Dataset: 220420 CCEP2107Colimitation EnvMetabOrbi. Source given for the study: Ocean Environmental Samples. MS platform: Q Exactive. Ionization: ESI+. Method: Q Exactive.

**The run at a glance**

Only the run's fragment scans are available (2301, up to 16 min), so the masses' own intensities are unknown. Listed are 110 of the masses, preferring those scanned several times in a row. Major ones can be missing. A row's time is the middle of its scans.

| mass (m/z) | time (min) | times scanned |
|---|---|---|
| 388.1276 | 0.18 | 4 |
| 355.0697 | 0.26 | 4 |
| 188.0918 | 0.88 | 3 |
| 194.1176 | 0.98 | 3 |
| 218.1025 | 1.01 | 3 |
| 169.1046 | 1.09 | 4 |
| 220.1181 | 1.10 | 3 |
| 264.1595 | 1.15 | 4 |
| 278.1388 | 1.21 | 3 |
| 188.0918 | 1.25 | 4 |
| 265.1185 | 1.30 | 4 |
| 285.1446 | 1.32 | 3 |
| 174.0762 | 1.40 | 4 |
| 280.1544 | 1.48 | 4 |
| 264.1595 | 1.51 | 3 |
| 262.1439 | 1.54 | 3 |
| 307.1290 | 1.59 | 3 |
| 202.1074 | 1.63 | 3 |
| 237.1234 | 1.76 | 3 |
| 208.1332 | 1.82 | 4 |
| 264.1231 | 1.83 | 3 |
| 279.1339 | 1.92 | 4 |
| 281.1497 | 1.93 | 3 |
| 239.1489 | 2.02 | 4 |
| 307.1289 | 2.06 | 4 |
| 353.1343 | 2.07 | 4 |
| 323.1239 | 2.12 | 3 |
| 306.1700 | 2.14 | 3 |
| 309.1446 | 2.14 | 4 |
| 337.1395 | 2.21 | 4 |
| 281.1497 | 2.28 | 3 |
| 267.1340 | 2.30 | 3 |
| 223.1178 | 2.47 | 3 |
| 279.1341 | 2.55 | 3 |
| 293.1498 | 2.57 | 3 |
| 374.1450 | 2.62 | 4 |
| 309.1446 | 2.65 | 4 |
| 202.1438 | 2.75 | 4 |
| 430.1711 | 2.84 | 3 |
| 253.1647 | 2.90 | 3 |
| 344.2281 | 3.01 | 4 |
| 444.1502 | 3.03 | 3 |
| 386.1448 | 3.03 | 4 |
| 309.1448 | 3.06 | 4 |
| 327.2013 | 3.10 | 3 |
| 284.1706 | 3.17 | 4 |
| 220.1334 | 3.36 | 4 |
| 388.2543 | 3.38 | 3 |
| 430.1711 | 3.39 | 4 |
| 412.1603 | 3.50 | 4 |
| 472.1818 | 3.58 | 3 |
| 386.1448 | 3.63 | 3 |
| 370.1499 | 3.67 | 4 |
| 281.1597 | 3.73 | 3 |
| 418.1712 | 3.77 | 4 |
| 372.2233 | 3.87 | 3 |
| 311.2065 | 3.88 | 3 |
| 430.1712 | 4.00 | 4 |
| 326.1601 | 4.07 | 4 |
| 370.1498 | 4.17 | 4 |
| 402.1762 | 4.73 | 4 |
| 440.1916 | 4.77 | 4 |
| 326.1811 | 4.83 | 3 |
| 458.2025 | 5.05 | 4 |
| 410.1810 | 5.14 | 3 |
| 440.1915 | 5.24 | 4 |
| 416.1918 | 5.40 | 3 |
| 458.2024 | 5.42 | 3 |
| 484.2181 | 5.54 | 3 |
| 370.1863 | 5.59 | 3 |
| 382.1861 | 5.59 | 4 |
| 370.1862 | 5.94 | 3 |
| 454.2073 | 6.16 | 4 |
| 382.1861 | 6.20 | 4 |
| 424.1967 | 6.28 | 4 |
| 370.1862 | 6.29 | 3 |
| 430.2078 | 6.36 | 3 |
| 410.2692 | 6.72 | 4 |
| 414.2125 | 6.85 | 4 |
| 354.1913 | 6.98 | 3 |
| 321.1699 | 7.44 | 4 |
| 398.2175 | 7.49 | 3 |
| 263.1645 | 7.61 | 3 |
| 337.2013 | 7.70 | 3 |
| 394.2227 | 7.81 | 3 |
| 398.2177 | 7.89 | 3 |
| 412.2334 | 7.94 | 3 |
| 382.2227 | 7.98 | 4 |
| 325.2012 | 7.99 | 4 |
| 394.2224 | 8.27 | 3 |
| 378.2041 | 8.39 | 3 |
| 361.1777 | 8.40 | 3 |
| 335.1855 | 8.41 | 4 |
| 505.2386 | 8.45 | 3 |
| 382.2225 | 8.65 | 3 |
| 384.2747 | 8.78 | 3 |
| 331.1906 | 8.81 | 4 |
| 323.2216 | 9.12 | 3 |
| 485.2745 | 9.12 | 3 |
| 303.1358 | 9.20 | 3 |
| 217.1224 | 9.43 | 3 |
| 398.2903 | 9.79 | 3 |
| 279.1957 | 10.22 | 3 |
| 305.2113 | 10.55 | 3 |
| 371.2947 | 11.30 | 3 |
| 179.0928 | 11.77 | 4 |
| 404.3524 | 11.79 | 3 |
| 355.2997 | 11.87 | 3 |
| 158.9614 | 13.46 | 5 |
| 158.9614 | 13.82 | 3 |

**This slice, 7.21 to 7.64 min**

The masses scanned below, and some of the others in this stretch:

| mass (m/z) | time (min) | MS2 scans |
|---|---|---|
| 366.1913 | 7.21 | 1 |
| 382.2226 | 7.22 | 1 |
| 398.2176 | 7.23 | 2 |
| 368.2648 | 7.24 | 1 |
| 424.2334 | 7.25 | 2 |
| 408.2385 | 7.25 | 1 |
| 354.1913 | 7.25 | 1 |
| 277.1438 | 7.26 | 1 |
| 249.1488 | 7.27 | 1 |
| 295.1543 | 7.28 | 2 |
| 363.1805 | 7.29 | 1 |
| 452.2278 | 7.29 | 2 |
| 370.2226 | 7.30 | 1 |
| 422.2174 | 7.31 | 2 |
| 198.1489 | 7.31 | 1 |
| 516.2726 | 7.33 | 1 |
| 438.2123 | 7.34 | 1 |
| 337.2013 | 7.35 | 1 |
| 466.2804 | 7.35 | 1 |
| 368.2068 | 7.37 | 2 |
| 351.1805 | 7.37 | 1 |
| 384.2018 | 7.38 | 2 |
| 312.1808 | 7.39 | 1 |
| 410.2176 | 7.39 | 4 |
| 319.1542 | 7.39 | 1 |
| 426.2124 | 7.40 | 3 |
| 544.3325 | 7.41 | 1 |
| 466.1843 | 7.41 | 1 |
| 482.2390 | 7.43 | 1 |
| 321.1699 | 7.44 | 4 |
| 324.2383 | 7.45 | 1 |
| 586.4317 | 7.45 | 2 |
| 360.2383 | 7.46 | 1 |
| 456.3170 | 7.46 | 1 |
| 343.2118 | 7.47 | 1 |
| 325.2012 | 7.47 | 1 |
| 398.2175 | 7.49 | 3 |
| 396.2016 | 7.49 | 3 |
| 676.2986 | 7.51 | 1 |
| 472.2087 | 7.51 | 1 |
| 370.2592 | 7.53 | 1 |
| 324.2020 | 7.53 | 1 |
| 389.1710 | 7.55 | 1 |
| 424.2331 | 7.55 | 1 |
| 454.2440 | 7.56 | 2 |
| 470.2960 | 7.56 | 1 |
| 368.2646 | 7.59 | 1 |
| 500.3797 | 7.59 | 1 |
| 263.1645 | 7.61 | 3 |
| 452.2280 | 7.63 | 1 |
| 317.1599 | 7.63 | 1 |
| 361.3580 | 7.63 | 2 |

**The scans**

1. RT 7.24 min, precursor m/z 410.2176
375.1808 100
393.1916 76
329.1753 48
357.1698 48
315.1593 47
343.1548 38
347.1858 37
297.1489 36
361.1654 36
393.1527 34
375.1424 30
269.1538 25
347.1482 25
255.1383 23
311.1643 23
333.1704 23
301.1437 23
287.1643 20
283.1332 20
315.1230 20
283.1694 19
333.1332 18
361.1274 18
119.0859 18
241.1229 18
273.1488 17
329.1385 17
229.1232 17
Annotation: C21H32NO7+; most likely C21H28O7 as [M+NH4]+. No structure assigned. (p = 0.97).
Peak assignments: 119.0859 C9H11+; 229.1232 C15H17O2+; 269.1538 C18H21O2+; 273.1488 C17H21O3+; 283.1332 C18H19O3+; 283.1694 C19H23O2+; 287.1643 C18H23O3+; 297.1489 C19H21O3+; 301.1437 C18H21O4+; 311.1643 C20H23O3+; 315.1230 C18H19O5+; 315.1593 C19H23O4+; 329.1385 C19H21O5+; 329.1753 C20H25O4+; 333.1332 C18H21O6+; 333.1704 C19H25O5+ (loss of C2H7NO2); 343.1548 C20H23O5+; 347.1858 C20H27O5+ (loss of CH5NO2); 357.1698 C21H25O5+ (loss of 2 H2O + NH3); 361.1654 C20H25O6+; 375.1808 C21H27O6+ (loss of H2O + NH3); 393.1916 C21H29O7+ (loss of NH3)

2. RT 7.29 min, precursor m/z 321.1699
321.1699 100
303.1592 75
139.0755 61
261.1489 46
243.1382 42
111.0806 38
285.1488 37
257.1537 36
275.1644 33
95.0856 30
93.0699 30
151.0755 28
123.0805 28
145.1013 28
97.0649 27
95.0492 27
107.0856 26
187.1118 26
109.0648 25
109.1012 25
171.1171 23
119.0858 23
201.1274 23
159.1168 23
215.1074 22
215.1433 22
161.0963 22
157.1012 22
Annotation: Ion formula C18H25O5+; adduct and structure open. (p = 1.00).
Peak assignments: 93.0699 C7H9+; 95.0492 C6H7O+; 95.0856 C7H11+; 97.0649 C6H9O+; 107.0856 C8H11+; 109.0648 C7H9O+; 109.1012 C8H13+; 111.0806 C7H11O+; 119.0858 C9H11+; 123.0805 C8H11O+; 139.0755 C8H11O2+; 145.1013 C11H13+; 151.0755 C9H11O2+; 157.1012 C12H13+; 159.1168 C12H15+; 161.0963 C11H13O+; 171.1171 C13H15+; 187.1118 C13H15O+; 201.1274 C14H17O+; 215.1074 C14H15O2+; 215.1433 C15H19O+; 243.1382 C16H19O2+ (loss of C2H6O3); 257.1537 C17H21O2+ (loss of CH2O2 + H2O); 261.1489 C16H21O3+ (loss of C2H4O2); 275.1644 C17H23O3+ (loss of CH2O2); 285.1488 C18H21O3+ (loss of 2 H2O); 303.1592 C18H23O4+ (loss of H2O); 321.1699 C18H25O5+ precursor

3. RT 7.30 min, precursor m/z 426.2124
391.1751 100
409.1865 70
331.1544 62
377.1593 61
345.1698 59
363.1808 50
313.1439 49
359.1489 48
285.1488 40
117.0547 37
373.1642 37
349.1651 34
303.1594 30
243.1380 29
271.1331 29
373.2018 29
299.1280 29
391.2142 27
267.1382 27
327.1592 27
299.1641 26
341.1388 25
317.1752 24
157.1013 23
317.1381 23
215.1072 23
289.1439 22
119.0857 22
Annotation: C21H32NO8+; most likely C21H28O8 as [M+NH4]+. No structure assigned. (p = 0.99).
Peak assignments: 117.0547 C5H9O3+; 119.0857 C9H11+; 157.1013 C12H13+; 215.1072 C14H15O2+; 243.1380 C16H19O2+; 267.1382 C18H19O2+; 285.1488 C18H21O3+; 289.1439 C17H21O4+; 299.1280 C18H19O4+; 299.1641 C19H23O3+; 303.1594 C18H23O4+; 313.1439 C19H21O4+; 317.1381 C18H21O5+; 317.1752 C19H25O4+; 327.1592 C20H23O4+; 331.1544 C19H23O5+; 341.1388 C20H21O5+; 345.1698 C20H25O5+; 349.1651 C19H25O6+ (loss of C2H7NO2); 359.1489 C20H23O6+; 363.1808 C20H27O6+ (loss of CH5NO2); 373.1642 C21H25O6+ (loss of 2 H2O + NH3); 377.1593 C20H25O7+; 391.1751 C21H27O7+ (loss of H2O + NH3); 409.1865 C21H29O8+ (loss of NH3)

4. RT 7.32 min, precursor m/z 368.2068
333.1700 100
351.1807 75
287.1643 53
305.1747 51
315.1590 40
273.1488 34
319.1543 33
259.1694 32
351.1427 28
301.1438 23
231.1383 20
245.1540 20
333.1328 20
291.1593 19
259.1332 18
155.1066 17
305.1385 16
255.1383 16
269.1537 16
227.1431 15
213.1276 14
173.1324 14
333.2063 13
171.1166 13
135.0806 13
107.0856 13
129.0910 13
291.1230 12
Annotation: C19H30NO6+; most likely C19H26O6 as [M+NH4]+. No structure assigned. (p = 0.96).
Peak assignments: 107.0856 C8H11+; 129.0910 C7H13O2+; 135.0806 C9H11O+; 155.1066 C9H15O2+; 171.1166 C13H15+; 173.1324 C13H17+; 227.1431 C16H19O+; 231.1383 C15H19O2+; 245.1540 C16H21O2+; 255.1383 C17H19O2+; 259.1332 C16H19O3+; 259.1694 C17H23O2+; 269.1537 C18H21O2+; 273.1488 C17H21O3+; 287.1643 C18H23O3+; 291.1230 C16H19O5+; 291.1593 C17H23O4+ (loss of C2H7NO2); 301.1438 C18H21O4+; 305.1385 C17H21O5+; 305.1747 C18H25O4+ (loss of CH5NO2); 315.1590 C19H23O4+ (loss of 2 H2O + NH3); 319.1543 C18H23O5+; 333.1700 C19H25O5+ (loss of H2O + NH3); 351.1807 C19H27O6+ (loss of NH3)

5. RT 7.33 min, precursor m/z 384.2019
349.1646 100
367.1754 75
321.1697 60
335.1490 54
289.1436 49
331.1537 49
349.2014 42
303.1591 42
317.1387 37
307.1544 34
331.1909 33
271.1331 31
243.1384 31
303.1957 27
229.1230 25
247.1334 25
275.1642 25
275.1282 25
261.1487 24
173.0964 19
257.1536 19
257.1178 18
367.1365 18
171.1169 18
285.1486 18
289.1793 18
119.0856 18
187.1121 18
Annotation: C19H30NO7+; most likely C19H26O7 as [M+NH4]+. No structure assigned. (p = 0.98).
Peak assignments: 119.0856 C9H11+; 171.1169 C13H15+; 173.0964 C12H13O+; 187.1121 C13H15O+; 243.1384 C16H19O2+; 247.1334 C15H19O3+; 257.1178 C16H17O3+; 257.1536 C17H21O2+; 261.1487 C16H21O3+; 271.1331 C17H19O3+; 275.1282 C16H19O4+; 275.1642 C17H23O3+; 285.1486 C18H21O3+; 289.1436 C17H21O4+; 289.1793 C18H25O3+ (loss of CH5NO4); 303.1591 C18H23O4+; 307.1544 C17H23O5+ (loss of C2H7NO2); 317.1387 C18H21O5+; 321.1697 C18H25O5+ (loss of CH5NO2); 331.1537 C19H23O5+ (loss of 2 H2O + NH3); 335.1490 C18H23O6+; 349.1646 C19H25O6+ (loss of H2O + NH3); 367.1754 C19H27O7+ (loss of NH3)

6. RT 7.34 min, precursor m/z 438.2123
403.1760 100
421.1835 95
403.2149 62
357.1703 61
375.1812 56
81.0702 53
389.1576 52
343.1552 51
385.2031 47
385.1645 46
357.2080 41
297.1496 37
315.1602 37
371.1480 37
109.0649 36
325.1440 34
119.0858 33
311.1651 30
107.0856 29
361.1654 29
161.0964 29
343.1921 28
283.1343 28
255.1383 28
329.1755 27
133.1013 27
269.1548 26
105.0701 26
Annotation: C22H32NO8+; most likely C22H28O8 as [M+NH4]+. No structure assigned. (p = 0.95).
Peak assignments: 81.0702 C6H9+; 105.0701 C8H9+; 107.0856 C8H11+; 109.0649 C7H9O+; 119.0858 C9H11+; 133.1013 C10H13+; 161.0964 C11H13O+; 255.1383 C17H19O2+; 269.1548 C18H21O2+; 297.1496 C19H21O3+; 311.1651 C20H23O3+; 315.1602 C19H23O4+; 325.1440 C20H21O4+; 329.1755 C20H25O4+; 343.1552 C20H23O5+; 357.1703 C21H25O5+; 361.1654 C20H25O6+ (loss of C2H7NO2); 375.1812 C21H27O6+ (loss of CH5NO2); 385.1645 C22H25O6+ (loss of 2 H2O + NH3); 403.1760 C22H27O7+ (loss of H2O + NH3)

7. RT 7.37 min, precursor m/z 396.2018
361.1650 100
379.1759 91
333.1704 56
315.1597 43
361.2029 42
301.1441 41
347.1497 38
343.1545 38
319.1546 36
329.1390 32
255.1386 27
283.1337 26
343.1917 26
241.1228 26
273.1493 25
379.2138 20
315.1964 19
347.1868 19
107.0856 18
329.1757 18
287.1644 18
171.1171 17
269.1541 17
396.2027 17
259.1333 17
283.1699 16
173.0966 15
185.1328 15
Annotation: C20H30NO7+; most likely C20H26O7 as [M+NH4]+. No structure assigned. (p = 0.99).
Peak assignments: 107.0856 C8H11+; 171.1171 C13H15+; 173.0966 C12H13O+; 185.1328 C14H17+; 255.1386 C17H19O2+; 259.1333 C16H19O3+; 269.1541 C18H21O2+; 273.1493 C17H21O3+; 283.1337 C18H19O3+; 283.1699 C19H23O2+; 287.1644 C18H23O3+; 301.1441 C18H21O4+; 315.1597 C19H23O4+; 319.1546 C18H23O5+ (loss of C2H7NO2); 329.1390 C19H21O5+; 333.1704 C19H25O5+ (loss of CH5NO2); 343.1545 C20H23O5+ (loss of 2 H2O + NH3); 347.1497 C19H23O6+; 361.1650 C20H25O6+ (loss of H2O + NH3); 379.1759 C20H27O7+ (loss of NH3); 396.2027 C20H30NO7+ precursor

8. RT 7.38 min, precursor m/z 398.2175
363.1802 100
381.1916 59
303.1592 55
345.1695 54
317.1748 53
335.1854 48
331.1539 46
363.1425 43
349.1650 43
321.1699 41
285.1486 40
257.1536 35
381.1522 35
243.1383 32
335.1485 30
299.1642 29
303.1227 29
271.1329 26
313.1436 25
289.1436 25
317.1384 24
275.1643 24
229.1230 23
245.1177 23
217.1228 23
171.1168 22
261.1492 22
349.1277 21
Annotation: C20H32NO7+; most likely C20H28O7 as [M+NH4]+. No structure assigned. (p = 0.98).
Peak assignments: 171.1168 C13H15+; 217.1228 C14H17O2+; 257.1536 C17H21O2+; 261.1492 C16H21O3+; 271.1329 C17H19O3+; 275.1643 C17H23O3+; 285.1486 C18H21O3+; 289.1436 C17H21O4+; 299.1642 C19H23O3+; 303.1227 C17H19O5+; 303.1592 C18H23O4+; 313.1436 C19H21O4+; 317.1384 C18H21O5+; 317.1748 C19H25O4+; 321.1699 C18H25O5+ (loss of C2H7NO2); 331.1539 C19H23O5+; 335.1485 C18H23O6+; 335.1854 C19H27O5+ (loss of CH5NO2); 345.1695 C20H25O5+ (loss of 2 H2O + NH3); 349.1650 C19H25O6+; 363.1802 C20H27O6+ (loss of H2O + NH3); 381.1916 C20H29O7+ (loss of NH3)

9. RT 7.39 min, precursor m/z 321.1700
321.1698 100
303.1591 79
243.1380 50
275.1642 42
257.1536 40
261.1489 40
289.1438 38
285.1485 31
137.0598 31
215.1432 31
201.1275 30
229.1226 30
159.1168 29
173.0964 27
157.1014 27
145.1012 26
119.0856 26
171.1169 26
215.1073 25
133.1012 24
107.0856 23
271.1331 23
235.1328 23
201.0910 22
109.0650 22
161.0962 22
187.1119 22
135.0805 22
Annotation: Ion formula C18H25O5+; adduct and structure open. (p = 1.00).
Peak assignments: 107.0856 C8H11+; 109.0650 C7H9O+; 119.0856 C9H11+; 133.1012 C10H13+; 135.0805 C9H11O+; 137.0598 C8H9O2+; 145.1012 C11H13+; 157.1014 C12H13+; 159.1168 C12H15+; 161.0962 C11H13O+; 171.1169 C13H15+; 173.0964 C12H13O+; 187.1119 C13H15O+; 201.0910 C13H13O2+; 201.1275 C14H17O+; 215.1073 C14H15O2+; 215.1432 C15H19O+; 229.1226 C15H17O2+ (loss of C3H8O3); 235.1328 C14H19O3+ (loss of C4H6O2); 243.1380 C16H19O2+ (loss of C2H6O3); 257.1536 C17H21O2+ (loss of CH2O2 + H2O); 261.1489 C16H21O3+ (loss of C2H4O2); 271.1331 C17H19O3+; 275.1642 C17H23O3+ (loss of CH2O2); 285.1485 C18H21O3+ (loss of 2 H2O); 289.1438 C17H21O4+ (loss of CH4O); 303.1591 C18H23O4+ (loss of H2O); 321.1698 C18H25O5+ precursor

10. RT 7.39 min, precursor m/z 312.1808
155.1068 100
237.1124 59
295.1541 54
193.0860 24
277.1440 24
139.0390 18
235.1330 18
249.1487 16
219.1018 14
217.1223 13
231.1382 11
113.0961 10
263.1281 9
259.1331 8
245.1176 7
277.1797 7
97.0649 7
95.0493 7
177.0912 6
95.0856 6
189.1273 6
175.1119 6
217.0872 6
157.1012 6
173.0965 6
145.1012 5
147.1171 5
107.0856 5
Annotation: C16H26NO5+; most likely C16H22O5 as [M+NH4]+. No structure assigned. (p = 0.99).
Peak assignments: 95.0493 C6H7O+; 95.0856 C7H11+; 97.0649 C6H9O+; 107.0856 C8H11+; 113.0961 C7H13O+; 139.0390 C7H7O3+; 145.1012 C11H13+; 147.1171 C11H15+; 155.1068 C9H15O2+; 157.1012 C12H13+; 175.1119 C12H15O+; 177.0912 C11H13O2+; 189.1273 C13H17O+; 193.0860 C11H13O3+; 217.1223 C14H17O2+; 219.1018 C13H15O3+; 231.1382 C15H19O2+; 235.1330 C14H19O3+ (loss of C2H7NO2); 237.1124 C13H17O4+ (loss of C3H9NO); 245.1176 C15H17O3+; 249.1487 C15H21O3+ (loss of CH5NO2); 259.1331 C16H19O3+ (loss of 2 H2O + NH3); 263.1281 C15H19O4+; 277.1440 C16H21O4+ (loss of H2O + NH3); 295.1541 C16H23O5+ (loss of NH3)

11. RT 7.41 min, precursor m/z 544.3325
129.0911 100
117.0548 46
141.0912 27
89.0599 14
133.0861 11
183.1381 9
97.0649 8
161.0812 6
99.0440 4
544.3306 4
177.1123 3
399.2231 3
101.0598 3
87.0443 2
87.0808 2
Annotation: C24H50NO12+; most likely C24H46O12 as [M+NH4]+. No structure assigned. (p = 0.99).
Peak assignments: 89.0599 C4H9O2+; 97.0649 C6H9O+; 117.0548 C5H9O3+; 129.0911 C7H13O2+; 133.0861 C6H13O3+; 141.0912 C8H13O2+; 161.0812 C7H13O4+; 183.1381 C11H19O2+; 544.3306 C24H50NO12+ precursor

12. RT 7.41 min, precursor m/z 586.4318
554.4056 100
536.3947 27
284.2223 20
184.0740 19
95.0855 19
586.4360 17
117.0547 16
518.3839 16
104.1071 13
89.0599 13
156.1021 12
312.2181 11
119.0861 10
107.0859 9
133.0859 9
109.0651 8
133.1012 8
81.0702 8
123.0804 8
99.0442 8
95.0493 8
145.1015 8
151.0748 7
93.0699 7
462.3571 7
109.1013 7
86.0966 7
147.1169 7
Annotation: C32H60NO8+; most likely C32H59NO8 as [M+H]+. No structure assigned. (p = 0.97).
Peak assignments: 81.0702 C6H9+; 86.0966 C5H12N+; 93.0699 C7H9+; 95.0493 C6H7O+; 95.0855 C7H11+; 99.0442 C5H7O2+; 104.1071 C5H14NO+; 107.0859 C8H11+; 109.0651 C7H9O+; 109.1013 C8H13+; 117.0547 C5H9O3+; 119.0861 C9H11+; 123.0804 C8H11O+; 133.1012 C10H13+; 145.1015 C11H13+; 147.1169 C11H15+; 151.0748 C9H11O2+; 156.1021 C8H14NO2+; 284.2223 C16H30NO3+; 312.2181 C17H30NO4+; 518.3839 C31H52NO5+; 536.3947 C31H54NO6+; 554.4056 C31H56NO7+ (loss of CH4O); 586.4360 C32H60NO8+ precursor

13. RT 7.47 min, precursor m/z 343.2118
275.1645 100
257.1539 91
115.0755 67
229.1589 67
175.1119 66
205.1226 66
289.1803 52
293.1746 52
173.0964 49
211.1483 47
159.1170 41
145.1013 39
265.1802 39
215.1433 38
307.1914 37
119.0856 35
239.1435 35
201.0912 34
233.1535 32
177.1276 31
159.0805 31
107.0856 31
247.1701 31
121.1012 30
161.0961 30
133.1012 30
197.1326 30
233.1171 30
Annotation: C18H31O6+; most likely C18H30O6 as [M+H]+. No structure assigned. (p = 0.96).
Candidates for C18H30O6 [M+H]+, with the chance of each: COC(=O)C=C(C)CC1OCC(CC=CC(C)C(C)O)C(O)C1O, p=0.10; something else, p=0.90
Peak assignments: 107.0856 C8H11+; 115.0755 C6H11O2+; 119.0856 C9H11+; 121.1012 C9H13+; 133.1012 C10H13+; 145.1013 C11H13+; 159.0805 C11H11O+; 159.1170 C12H15+; 161.0961 C11H13O+; 173.0964 C12H13O+; 175.1119 C12H15O+; 177.1276 C12H17O+; 197.1326 C15H17+; 211.1483 C16H19+; 215.1433 C15H19O+; 229.1589 C16H21O+; 233.1535 C15H21O2+; 239.1435 C17H19O+; 247.1701 C16H23O2+; 257.1539 C17H21O2+; 265.1802 C16H25O3+ (loss of C2H6O3); 275.1645 C17H23O3+; 289.1803 C18H25O3+ (loss of 3 H2O); 293.1746 C17H25O4+; 307.1914 C18H27O4+ (loss of 2 H2O)

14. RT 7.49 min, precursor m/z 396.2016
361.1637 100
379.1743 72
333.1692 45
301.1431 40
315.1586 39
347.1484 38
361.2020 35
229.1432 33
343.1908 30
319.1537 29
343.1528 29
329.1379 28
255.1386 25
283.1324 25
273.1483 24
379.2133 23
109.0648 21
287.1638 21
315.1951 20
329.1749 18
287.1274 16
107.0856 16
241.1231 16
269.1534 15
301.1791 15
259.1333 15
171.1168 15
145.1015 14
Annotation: C20H30NO7+; most likely C20H26O7 as [M+NH4]+. No structure assigned. (p = 0.94).
Peak assignments: 107.0856 C8H11+; 109.0648 C7H9O+; 145.1015 C11H13+; 171.1168 C13H15+; 229.1432 C12H21O4+; 255.1386 C17H19O2+; 259.1333 C16H19O3+; 269.1534 C18H21O2+; 273.1483 C17H21O3+; 283.1324 C18H19O3+; 287.1274 C17H19O4+; 287.1638 C18H23O3+; 301.1431 C18H21O4+; 315.1586 C19H23O4+; 319.1537 C18H23O5+ (loss of C2H7NO2); 329.1379 C19H21O5+; 333.1692 C19H25O5+ (loss of CH5NO2); 347.1484 C19H23O6+

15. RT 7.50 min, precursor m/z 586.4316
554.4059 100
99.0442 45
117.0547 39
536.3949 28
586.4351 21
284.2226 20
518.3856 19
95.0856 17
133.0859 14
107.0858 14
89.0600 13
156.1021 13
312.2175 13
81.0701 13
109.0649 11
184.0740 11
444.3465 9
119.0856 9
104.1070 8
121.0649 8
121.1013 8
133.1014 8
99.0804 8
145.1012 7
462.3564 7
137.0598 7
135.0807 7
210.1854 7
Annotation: C32H60NO8+; most likely C32H59NO8 as [M+H]+. No structure assigned. (p = 0.95).
Peak assignments: 81.0701 C6H9+; 95.0856 C7H11+; 99.0442 C5H7O2+; 99.0804 C6H11O+; 104.1070 C5H14NO+; 107.0858 C8H11+; 109.0649 C7H9O+; 117.0547 C5H9O3+; 119.0856 C9H11+; 121.0649 C8H9O+; 121.1013 C9H13+; 133.1014 C10H13+; 135.0807 C9H11O+; 137.0598 C8H9O2+; 145.1012 C11H13+; 156.1021 C8H14NO2+; 210.1854 C13H24NO+; 284.2226 C16H30NO3+; 312.2175 C17H30NO4+; 518.3856 C31H52NO5+; 536.3949 C31H54NO6+; 554.4059 C31H56NO7+ (loss of CH4O); 586.4351 C32H60NO8+ precursor

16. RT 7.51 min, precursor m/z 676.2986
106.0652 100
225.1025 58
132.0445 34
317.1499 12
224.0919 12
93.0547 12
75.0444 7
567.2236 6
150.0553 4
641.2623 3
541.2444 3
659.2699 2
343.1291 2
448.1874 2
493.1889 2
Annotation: C35H42N5O9+; most likely C35H38N4O9 as [M+NH4]+. No structure assigned. (p = 0.94). Class: Benzene and substituted derivatives.
Candidates for C35H38N4O9 [M+NH4]+, with the chance of each: O=C(Nc1ccc(Cc2ccc(NC(=O)OCC(O)CO)cc2)cc1)Nc1ccc(Cc2ccc(NC(=O)OCC(O)CO)cc2)cc1 (in silico), p=0.20; something else, p=0.80
Peak assignments: 75.0444 C3H7O2+; 93.0547 C3H9O3+; 106.0652 C7H8N+; 132.0445 C8H6NO+; 150.0553 C8H8NO2+; 224.0919 C11H14NO4+; 225.1025 C14H13N2O+; 317.1499 C17H21N2O4+; 567.2236 C32H31N4O6+

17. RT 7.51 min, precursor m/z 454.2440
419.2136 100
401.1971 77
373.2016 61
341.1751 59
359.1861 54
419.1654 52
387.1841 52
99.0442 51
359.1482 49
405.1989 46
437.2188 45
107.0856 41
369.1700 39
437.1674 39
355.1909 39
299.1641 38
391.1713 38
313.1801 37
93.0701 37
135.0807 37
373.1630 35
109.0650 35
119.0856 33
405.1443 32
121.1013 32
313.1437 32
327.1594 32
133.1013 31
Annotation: C23H36NO8+; most likely C23H32O8 as [M+NH4]+. No structure assigned. (p = 0.95). Class: Prenol lipids.
Peak assignments: 93.0701 C7H9+; 99.0442 C5H7O2+; 107.0856 C8H11+; 109.0650 C7H9O+; 119.0856 C9H11+; 121.1013 C9H13+; 133.1013 C10H13+; 135.0807 C9H11O+; 313.1801 C20H25O3+; 327.1594 C20H23O4+; 341.1751 C21H25O4+; 355.1909 C22H27O4+; 359.1482 C20H23O6+; 359.1861 C21H27O5+; 369.1700 C22H25O5+; 373.2016 C22H29O5+; 401.1971 C23H29O6+ (loss of 2 H2O + NH3)

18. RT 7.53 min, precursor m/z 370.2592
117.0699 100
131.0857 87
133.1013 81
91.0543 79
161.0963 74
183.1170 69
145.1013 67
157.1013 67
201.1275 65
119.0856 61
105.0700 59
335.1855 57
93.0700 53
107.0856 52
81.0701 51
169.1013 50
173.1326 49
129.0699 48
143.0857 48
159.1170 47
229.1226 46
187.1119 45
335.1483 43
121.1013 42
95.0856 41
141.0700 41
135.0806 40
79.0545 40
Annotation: C20H36NO5+; most likely C20H32O5 as [M+NH4]+. No structure assigned. (p = 0.98).
Peak assignments: 79.0545 C6H7+; 81.0701 C6H9+; 91.0543 C7H7+; 93.0700 C7H9+; 95.0856 C7H11+; 105.0700 C8H9+; 107.0856 C8H11+; 117.0699 C9H9+; 119.0856 C9H11+; 121.1013 C9H13+; 129.0699 C10H9+; 131.0857 C10H11+; 133.1013 C10H13+; 135.0806 C9H11O+; 141.0700 C11H9+; 143.0857 C11H11+; 145.1013 C11H13+; 157.1013 C12H13+; 159.1170 C12H15+; 161.0963 C11H13O+; 169.1013 C13H13+; 173.1326 C13H17+; 183.1170 C14H15+; 187.1119 C13H15O+; 201.1275 C14H17O+

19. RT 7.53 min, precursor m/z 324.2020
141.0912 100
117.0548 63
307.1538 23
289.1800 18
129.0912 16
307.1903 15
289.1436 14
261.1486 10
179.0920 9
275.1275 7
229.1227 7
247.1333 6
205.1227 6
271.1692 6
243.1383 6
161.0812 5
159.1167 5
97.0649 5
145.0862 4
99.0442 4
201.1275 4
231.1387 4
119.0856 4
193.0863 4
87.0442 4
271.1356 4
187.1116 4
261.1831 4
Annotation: C14H30NO7+; most likely C14H26O7 as [M+NH4]+. No structure assigned. (p = 0.94).
Peak assignments: 97.0649 C6H9O+; 99.0442 C5H7O2+; 117.0548 C5H9O3+; 119.0856 C9H11+; 129.0912 C7H13O2+; 141.0912 C8H13O2+; 145.0862 C7H13O3+; 159.1167 C12H15+; 161.0812 C7H13O4+; 179.0920 C7H15O5+; 193.0863 C11H13O3+; 205.1227 C13H17O2+

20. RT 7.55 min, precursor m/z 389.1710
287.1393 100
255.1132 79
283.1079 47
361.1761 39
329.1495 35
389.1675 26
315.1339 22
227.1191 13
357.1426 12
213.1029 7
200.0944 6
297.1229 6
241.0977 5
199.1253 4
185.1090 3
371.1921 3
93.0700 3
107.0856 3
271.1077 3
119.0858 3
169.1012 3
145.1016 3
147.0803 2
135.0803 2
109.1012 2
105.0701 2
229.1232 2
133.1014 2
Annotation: C20H25N2O6+; most likely C20H24N2O6 as [M+H]+. No structure assigned. (p = 0.90).
Peak assignments: 213.1029 C13H13N2O+; 227.1191 C14H15N2O+; 241.0977 C14H13N2O2+; 255.1132 C15H15N2O2+; 283.1079 C16H15N2O3+; 287.1393 C16H19N2O3+; 297.1229 C17H17N2O3+ (loss of C3H8O3); 315.1339 C17H19N2O4+ (loss of C3H6O2); 329.1495 C18H21N2O4+ (loss of C2H4O2); 361.1761 C19H25N2O5+ (loss of CO); 389.1675 C20H25N2O6+ precursor

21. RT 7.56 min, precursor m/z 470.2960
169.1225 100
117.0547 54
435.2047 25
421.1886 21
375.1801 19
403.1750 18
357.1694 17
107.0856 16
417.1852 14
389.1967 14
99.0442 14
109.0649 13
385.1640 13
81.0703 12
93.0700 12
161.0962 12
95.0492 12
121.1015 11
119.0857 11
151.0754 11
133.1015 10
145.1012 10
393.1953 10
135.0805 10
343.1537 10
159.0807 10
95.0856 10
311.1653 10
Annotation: C21H44NO10+; most likely C21H40O10 as [M+NH4]+. No structure assigned. (p = 0.93).
Peak assignments: 81.0703 C6H9+; 93.0700 C7H9+; 95.0492 C6H7O+; 95.0856 C7H11+; 99.0442 C5H7O2+; 107.0856 C8H11+; 109.0649 C7H9O+; 117.0547 C5H9O3+; 119.0857 C9H11+; 121.1015 C9H13+; 133.1015 C10H13+; 135.0805 C9H11O+; 145.1012 C11H13+; 151.0754 C9H11O2+; 159.0807 C11H11O+; 161.0962 C11H13O+; 169.1225 C10H17O2+

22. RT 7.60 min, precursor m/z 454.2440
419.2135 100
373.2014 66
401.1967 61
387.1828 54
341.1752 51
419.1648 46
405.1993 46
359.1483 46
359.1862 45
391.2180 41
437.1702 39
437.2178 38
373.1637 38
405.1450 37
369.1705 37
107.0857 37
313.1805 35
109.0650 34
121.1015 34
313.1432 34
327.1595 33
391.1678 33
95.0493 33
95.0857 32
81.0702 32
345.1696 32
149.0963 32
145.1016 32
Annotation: C23H36NO8+; most likely C23H32O8 as [M+NH4]+. No structure assigned. (p = 0.97).
Peak assignments: 81.0702 C6H9+; 95.0493 C6H7O+; 95.0857 C7H11+; 107.0857 C8H11+; 109.0650 C7H9O+; 121.1015 C9H13+; 145.1016 C11H13+; 149.0963 C10H13O+; 313.1805 C20H25O3+; 327.1595 C20H23O4+; 341.1752 C21H25O4+; 345.1696 C20H25O5+; 359.1483 C20H23O6+; 359.1862 C21H27O5+; 369.1705 C22H25O5+; 373.2014 C22H29O5+; 401.1967 C23H29O6+ (loss of 2 H2O + NH3); 437.2178 C23H33O8+ (loss of NH3)

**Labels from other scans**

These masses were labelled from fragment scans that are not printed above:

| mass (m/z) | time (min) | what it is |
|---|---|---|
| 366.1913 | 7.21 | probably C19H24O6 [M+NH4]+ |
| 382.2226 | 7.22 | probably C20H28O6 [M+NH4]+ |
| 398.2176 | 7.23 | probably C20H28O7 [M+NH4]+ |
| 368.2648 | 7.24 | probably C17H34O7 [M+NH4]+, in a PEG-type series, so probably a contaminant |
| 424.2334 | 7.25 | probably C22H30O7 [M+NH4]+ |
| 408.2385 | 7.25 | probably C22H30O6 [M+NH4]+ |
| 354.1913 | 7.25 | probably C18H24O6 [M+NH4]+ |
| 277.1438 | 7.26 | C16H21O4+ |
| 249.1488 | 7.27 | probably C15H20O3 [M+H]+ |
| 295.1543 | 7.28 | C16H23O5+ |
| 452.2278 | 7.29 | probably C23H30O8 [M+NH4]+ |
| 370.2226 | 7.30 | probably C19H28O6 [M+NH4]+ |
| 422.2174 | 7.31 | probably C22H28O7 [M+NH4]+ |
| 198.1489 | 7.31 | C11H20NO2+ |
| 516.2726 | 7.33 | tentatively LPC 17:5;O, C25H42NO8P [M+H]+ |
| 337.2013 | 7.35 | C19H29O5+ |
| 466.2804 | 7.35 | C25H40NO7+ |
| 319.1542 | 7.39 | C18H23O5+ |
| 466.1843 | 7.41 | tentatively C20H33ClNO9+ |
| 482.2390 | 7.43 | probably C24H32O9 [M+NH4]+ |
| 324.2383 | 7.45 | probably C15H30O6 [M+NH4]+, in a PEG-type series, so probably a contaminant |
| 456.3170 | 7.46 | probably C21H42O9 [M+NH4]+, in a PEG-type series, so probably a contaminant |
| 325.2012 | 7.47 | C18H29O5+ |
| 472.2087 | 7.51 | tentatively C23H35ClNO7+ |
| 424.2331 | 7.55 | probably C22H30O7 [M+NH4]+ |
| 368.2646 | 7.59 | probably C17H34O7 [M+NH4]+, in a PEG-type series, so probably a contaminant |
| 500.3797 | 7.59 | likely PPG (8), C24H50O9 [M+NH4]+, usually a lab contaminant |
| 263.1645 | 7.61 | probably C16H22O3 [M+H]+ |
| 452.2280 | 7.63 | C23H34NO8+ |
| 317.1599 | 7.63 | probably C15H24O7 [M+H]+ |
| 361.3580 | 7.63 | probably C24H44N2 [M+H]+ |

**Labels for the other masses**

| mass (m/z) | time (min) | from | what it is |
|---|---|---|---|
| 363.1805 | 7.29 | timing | probably [M+H-H2O]+ of the molecule that gives 398.2176 (C20H28O7) |
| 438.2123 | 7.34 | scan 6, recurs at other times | probably C22H28O8 [M+NH4]+ (perhaps background, or a peak's tail) |
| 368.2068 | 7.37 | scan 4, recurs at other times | probably C19H26O6 [M+NH4]+ (perhaps background, or a peak's tail) |
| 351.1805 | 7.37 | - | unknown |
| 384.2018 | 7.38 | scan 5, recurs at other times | probably C19H26O7 [M+NH4]+ (perhaps background, or a peak's tail) |
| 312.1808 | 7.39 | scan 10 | probably C16H22O5 [M+NH4]+ |
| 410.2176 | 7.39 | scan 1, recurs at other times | probably C21H28O7 [M+NH4]+ (perhaps background, or a peak's tail) |
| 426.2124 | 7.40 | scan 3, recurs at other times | probably C21H28O8 [M+NH4]+ (perhaps background, or a peak's tail) |
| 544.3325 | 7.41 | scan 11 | probably C24H46O12 [M+NH4]+ |
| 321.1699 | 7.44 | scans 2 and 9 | C18H25O5+ |
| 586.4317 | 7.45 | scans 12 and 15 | probably C32H59NO8 [M+H]+ |
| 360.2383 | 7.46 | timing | probably [M+NH4]+ of the molecule that gives 343.2118 (C18H30O6) |
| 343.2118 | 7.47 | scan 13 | probably C18H30O6 [M+H]+ |
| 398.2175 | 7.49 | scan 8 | probably C20H28O7 [M+NH4]+ |
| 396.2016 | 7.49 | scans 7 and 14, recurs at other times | probably C20H26O7 [M+NH4]+ (perhaps background, or a peak's tail) |
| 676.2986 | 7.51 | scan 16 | probably C35H38N4O9 [M+NH4]+ |
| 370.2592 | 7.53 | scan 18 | probably C20H32O5 [M+NH4]+ |
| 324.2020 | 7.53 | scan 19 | probably C14H26O7 [M+NH4]+ |
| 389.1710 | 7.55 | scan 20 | probably C20H24N2O6 [M+H]+ |
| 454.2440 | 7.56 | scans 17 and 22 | probably C23H32O8 [M+NH4]+ |
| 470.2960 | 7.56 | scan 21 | probably C21H40O10 [M+NH4]+, in a PEG-type series, so probably a contaminant |

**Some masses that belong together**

- At 7.23 min, 2 masses probably come from one molecule, C20H28O7: 398.2176 [M+NH4]+ and 363.1805 [M+H-H2O]+.
- At 7.47 min, 2 masses probably come from one molecule, C18H30O6: 343.2118 [M+H]+ and 360.2383 [M+NH4]+.